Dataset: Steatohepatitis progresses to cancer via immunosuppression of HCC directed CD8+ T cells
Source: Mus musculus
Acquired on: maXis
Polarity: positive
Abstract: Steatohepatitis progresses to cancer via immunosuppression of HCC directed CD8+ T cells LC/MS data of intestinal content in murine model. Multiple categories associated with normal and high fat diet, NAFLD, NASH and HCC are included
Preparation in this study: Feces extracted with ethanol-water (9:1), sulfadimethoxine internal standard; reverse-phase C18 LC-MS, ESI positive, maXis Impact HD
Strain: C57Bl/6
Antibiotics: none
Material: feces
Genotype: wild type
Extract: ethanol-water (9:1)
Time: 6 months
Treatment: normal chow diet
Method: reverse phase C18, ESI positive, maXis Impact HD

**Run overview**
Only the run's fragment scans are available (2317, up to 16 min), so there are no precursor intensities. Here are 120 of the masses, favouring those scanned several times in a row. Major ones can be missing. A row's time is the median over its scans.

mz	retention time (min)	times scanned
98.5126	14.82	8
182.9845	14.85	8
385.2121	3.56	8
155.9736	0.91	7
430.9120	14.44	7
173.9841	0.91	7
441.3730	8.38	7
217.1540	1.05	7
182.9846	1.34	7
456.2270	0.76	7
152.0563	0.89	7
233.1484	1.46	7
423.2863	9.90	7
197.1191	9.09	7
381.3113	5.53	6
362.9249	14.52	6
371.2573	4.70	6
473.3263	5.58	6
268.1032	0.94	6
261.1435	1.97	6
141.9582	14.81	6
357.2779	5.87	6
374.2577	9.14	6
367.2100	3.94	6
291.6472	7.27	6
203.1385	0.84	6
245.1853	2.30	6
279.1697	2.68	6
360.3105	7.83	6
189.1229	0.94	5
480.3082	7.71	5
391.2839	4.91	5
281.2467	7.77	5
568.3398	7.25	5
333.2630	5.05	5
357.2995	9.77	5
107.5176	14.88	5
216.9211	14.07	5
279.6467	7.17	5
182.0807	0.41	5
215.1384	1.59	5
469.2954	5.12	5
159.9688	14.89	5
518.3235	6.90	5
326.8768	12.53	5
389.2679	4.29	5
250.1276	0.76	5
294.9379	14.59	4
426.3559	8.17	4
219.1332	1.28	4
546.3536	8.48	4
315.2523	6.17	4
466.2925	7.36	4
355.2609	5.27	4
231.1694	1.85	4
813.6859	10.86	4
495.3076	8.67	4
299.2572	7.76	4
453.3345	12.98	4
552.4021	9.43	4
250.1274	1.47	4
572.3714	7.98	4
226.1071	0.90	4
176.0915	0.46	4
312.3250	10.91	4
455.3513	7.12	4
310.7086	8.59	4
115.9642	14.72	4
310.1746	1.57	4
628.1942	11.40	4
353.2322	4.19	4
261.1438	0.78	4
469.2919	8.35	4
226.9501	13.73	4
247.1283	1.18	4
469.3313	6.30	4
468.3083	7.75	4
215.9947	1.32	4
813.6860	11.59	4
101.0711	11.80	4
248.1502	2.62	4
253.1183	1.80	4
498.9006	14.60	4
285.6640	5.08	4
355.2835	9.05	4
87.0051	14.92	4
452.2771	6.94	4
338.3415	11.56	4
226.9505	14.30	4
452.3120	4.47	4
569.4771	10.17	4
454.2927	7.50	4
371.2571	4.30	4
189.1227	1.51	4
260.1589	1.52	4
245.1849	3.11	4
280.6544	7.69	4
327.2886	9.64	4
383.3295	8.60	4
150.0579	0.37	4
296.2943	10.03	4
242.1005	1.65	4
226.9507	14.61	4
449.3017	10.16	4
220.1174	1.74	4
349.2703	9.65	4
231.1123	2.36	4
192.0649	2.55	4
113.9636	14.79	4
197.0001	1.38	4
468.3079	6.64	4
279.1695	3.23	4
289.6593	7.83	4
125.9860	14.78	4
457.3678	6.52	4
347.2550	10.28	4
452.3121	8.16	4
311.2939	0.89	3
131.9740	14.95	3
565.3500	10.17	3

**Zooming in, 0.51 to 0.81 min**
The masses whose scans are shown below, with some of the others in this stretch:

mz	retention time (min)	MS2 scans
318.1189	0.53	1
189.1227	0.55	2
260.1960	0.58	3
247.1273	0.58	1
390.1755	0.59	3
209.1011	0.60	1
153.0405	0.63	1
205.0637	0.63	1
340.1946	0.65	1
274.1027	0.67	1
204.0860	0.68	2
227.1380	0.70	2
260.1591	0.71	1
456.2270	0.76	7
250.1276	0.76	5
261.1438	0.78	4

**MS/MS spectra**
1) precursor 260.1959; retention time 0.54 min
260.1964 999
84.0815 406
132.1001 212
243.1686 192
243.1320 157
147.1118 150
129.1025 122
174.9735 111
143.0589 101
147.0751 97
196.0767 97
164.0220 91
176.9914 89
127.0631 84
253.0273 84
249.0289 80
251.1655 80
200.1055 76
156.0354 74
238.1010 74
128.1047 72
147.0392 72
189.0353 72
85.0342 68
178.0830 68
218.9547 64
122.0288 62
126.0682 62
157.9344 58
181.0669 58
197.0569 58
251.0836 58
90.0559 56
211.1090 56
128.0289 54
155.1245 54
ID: Ion formula C12H26N3O3+; adduct and structure open. A better scan would help confirm this.

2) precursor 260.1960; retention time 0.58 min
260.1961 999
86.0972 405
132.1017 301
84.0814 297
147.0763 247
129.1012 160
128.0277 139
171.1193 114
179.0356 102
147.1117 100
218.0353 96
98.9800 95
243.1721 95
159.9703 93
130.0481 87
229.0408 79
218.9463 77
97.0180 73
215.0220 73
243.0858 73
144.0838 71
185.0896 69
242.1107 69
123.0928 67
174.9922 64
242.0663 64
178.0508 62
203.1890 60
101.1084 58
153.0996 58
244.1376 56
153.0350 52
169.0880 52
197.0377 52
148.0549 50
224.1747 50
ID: Tentatively Lysyl-Isoleucine, CCC(C)C(NC(=O)C(N)CCCCN)C(=O)O or a related isomer (C12H25N3O3, [M+H]+).

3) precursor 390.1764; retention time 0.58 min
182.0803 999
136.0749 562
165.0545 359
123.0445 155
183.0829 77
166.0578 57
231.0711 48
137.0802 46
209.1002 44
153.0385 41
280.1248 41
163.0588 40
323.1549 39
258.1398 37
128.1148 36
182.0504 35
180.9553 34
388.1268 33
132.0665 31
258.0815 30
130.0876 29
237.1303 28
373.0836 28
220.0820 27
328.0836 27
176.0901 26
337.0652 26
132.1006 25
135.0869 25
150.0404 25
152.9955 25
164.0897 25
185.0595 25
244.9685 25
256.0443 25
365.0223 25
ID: Ion formula probably C17H28NO9+. Confidence 0.56.
Fragment ions:
  231.0711 = C6H15O9+
  182.0803 = C9H12NO3+
  165.0545 = C9H9O3+
  163.0588 = C6H11O5+
  153.0385 = C4H9O6+
  136.0749 = C8H10NO+
  123.0445 = C7H7O2+

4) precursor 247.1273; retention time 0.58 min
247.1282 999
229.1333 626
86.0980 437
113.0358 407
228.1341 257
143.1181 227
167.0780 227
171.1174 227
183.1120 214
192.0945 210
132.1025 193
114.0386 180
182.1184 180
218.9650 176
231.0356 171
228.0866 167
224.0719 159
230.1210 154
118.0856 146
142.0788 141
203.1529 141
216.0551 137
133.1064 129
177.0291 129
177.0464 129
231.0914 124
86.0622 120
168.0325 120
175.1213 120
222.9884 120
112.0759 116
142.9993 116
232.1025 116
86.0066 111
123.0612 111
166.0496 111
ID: Ion formula probably C10H19N2O5+. A better scan would help confirm this.

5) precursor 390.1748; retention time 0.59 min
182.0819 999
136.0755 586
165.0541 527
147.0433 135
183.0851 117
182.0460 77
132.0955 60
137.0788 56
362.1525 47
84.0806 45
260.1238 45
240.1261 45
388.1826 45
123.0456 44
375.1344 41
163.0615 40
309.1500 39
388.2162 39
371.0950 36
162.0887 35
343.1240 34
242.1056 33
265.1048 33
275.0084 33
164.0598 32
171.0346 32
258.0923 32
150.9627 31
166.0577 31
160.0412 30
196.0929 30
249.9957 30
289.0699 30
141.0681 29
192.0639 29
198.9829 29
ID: Ion formula probably C17H28NO9+. Confidence 0.56.
Fragment ions:
  182.0819 = C9H12NO3+
  165.0541 = C9H9O3+
  147.0433 = C9H7O2+
  136.0755 = C8H10NO+
  84.0806 = C5H10N+

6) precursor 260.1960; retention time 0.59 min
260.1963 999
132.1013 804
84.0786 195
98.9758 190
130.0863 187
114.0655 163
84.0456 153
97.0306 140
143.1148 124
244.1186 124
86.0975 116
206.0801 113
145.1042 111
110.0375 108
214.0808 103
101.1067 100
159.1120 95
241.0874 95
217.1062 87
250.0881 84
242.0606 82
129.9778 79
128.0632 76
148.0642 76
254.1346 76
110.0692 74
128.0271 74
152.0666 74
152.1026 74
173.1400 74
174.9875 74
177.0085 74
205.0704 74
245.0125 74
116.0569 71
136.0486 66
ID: Ion formula probably C12H26N3O3+. A better scan would help confirm this.

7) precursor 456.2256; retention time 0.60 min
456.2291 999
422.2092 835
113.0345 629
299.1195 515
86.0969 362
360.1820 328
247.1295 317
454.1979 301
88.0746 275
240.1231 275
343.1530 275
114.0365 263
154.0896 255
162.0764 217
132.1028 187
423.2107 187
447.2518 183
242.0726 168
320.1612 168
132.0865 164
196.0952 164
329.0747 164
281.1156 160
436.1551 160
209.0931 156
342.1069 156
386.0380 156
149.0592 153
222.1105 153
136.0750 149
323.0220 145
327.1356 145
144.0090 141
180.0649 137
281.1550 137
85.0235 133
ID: By mass alone: 88.0746 C4H10NO+, 86.0969 C5H12N+. Commonly read as 86.0969 (leucine or isoleucine immonium), though other structures fit. Formula: undetermined. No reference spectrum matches.

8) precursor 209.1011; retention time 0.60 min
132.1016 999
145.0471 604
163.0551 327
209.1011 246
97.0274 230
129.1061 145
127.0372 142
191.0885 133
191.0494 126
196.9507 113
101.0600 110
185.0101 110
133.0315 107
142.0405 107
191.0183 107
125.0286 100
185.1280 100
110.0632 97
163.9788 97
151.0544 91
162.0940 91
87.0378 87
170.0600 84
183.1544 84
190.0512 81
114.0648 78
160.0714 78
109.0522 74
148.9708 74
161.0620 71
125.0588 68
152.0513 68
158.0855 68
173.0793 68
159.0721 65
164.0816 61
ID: Ion formula C8H17O6+; adduct and structure open. A better scan would help confirm this. Much of the strong signal is not assigned to this ion.

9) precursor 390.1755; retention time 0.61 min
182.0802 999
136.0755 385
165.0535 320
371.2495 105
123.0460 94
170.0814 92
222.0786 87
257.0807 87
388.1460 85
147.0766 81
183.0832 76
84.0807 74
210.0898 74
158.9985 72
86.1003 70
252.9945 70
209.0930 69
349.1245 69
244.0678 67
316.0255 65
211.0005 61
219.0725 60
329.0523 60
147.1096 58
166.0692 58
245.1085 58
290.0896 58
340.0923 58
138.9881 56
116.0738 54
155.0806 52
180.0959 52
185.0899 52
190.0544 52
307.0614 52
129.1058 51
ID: By mass alone: 170.0814 C8H12NO3+, 84.0807 C5H10N+. Formula: undetermined. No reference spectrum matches.

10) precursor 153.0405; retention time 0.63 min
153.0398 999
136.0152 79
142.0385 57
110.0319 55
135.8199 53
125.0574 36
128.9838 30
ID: Ion formula probably C5H5N4O2+.

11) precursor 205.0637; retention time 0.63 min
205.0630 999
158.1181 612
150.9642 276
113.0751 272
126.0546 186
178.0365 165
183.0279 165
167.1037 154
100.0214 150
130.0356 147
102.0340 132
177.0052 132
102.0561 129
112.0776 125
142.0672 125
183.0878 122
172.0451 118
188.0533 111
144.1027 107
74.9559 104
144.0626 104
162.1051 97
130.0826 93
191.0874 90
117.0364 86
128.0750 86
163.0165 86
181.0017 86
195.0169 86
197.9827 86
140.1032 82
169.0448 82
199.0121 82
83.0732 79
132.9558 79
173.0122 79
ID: Ion formula C7H13N2O3S+; adduct and structure open. A better scan would help confirm this.

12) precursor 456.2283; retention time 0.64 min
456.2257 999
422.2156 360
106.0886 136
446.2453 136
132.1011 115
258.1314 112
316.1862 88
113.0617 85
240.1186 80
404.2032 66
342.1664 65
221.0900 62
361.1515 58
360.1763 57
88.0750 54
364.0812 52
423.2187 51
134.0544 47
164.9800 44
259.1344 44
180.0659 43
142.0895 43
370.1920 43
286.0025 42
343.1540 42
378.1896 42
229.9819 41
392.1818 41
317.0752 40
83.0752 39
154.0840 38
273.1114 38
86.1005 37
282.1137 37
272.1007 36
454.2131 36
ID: By mass alone: 88.0750 C4H10NO+. Formula: undetermined. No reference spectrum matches.

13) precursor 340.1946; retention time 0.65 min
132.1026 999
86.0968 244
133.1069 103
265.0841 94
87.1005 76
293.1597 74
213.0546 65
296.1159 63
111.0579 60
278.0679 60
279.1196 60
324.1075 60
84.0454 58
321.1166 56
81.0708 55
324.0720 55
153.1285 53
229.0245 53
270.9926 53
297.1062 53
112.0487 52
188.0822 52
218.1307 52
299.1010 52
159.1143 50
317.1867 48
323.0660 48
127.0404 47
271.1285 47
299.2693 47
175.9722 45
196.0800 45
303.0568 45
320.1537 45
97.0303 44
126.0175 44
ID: By mass alone: 132.1026 C6H14NO2+, 86.0968 C5H12N+. Commonly read as 86.0968 (leucine or isoleucine immonium), though other structures fit. Formula: undetermined. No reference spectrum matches.

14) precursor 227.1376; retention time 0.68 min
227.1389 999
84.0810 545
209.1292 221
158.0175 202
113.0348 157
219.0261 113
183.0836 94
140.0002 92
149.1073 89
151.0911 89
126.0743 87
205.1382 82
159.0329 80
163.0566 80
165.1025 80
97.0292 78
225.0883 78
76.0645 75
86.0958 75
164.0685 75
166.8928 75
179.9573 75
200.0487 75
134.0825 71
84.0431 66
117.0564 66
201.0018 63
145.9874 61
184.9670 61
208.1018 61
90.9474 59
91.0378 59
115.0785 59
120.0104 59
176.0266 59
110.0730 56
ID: Ion formula probably C11H19N2O3+. A better scan would help confirm this.

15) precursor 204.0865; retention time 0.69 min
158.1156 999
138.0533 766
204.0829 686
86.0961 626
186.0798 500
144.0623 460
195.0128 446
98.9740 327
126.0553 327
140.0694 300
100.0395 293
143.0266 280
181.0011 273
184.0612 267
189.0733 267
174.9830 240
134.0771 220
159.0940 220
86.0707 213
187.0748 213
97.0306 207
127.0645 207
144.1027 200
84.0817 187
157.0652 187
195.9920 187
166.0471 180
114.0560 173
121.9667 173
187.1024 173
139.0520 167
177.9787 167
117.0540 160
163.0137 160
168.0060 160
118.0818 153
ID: Ion formula probably C8H14NO5+. Possibly formed in the source.

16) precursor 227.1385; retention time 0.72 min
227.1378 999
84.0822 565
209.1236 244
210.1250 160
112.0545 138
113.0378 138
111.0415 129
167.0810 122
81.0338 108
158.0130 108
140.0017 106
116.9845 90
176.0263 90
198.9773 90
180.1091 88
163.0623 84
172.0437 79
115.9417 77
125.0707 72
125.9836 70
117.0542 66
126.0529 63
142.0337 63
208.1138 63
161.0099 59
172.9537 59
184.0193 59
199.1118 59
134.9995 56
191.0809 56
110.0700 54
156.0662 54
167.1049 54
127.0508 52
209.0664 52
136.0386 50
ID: Ion C11H19N2O3+, likely [M+H]+ of C11H18N2O3; structure open.

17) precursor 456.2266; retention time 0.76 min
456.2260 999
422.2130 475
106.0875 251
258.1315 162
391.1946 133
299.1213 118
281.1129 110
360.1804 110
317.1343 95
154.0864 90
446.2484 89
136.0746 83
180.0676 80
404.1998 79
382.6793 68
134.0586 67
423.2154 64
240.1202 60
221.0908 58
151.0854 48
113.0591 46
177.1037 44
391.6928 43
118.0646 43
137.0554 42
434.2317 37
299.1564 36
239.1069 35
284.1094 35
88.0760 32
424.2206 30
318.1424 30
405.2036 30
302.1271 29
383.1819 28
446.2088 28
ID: By mass alone: 154.0864 C8H12NO2+, 118.0646 C8H8N+, 88.0760 C4H10NO+. Formula: undetermined. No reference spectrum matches.

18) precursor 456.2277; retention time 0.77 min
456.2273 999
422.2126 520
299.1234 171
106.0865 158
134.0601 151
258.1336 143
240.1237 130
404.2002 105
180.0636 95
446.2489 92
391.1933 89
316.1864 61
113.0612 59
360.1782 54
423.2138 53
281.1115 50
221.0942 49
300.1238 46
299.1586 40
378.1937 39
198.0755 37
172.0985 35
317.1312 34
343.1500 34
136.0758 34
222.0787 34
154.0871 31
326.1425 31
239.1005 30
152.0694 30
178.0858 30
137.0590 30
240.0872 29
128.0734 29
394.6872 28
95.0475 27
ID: By mass alone: 136.0758 C8H10NO+, 106.0865 C4H12NO2+. Formula: undetermined. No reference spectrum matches.

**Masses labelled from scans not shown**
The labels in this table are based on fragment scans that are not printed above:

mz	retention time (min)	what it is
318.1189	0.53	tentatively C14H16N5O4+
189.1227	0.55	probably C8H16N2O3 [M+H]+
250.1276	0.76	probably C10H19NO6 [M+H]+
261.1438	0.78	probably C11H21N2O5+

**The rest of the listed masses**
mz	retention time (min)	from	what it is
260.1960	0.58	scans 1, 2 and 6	tentatively Lysyl-Isoleucine or an isomer, C12H25N3O3 [M+H]+
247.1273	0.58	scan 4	tentatively C10H19N2O5+
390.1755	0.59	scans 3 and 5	tentatively C17H28NO9+
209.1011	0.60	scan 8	probably C8H17O6+ (the spectrum may be mixed)
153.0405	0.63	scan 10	tentatively C5H5N4O2+
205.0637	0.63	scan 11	probably C7H13N2O3S+
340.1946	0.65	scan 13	no label
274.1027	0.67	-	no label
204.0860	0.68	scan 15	tentatively C8H14NO5+
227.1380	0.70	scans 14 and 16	probably C11H18N2O3 [M+H]+
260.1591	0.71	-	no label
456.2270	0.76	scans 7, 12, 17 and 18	no label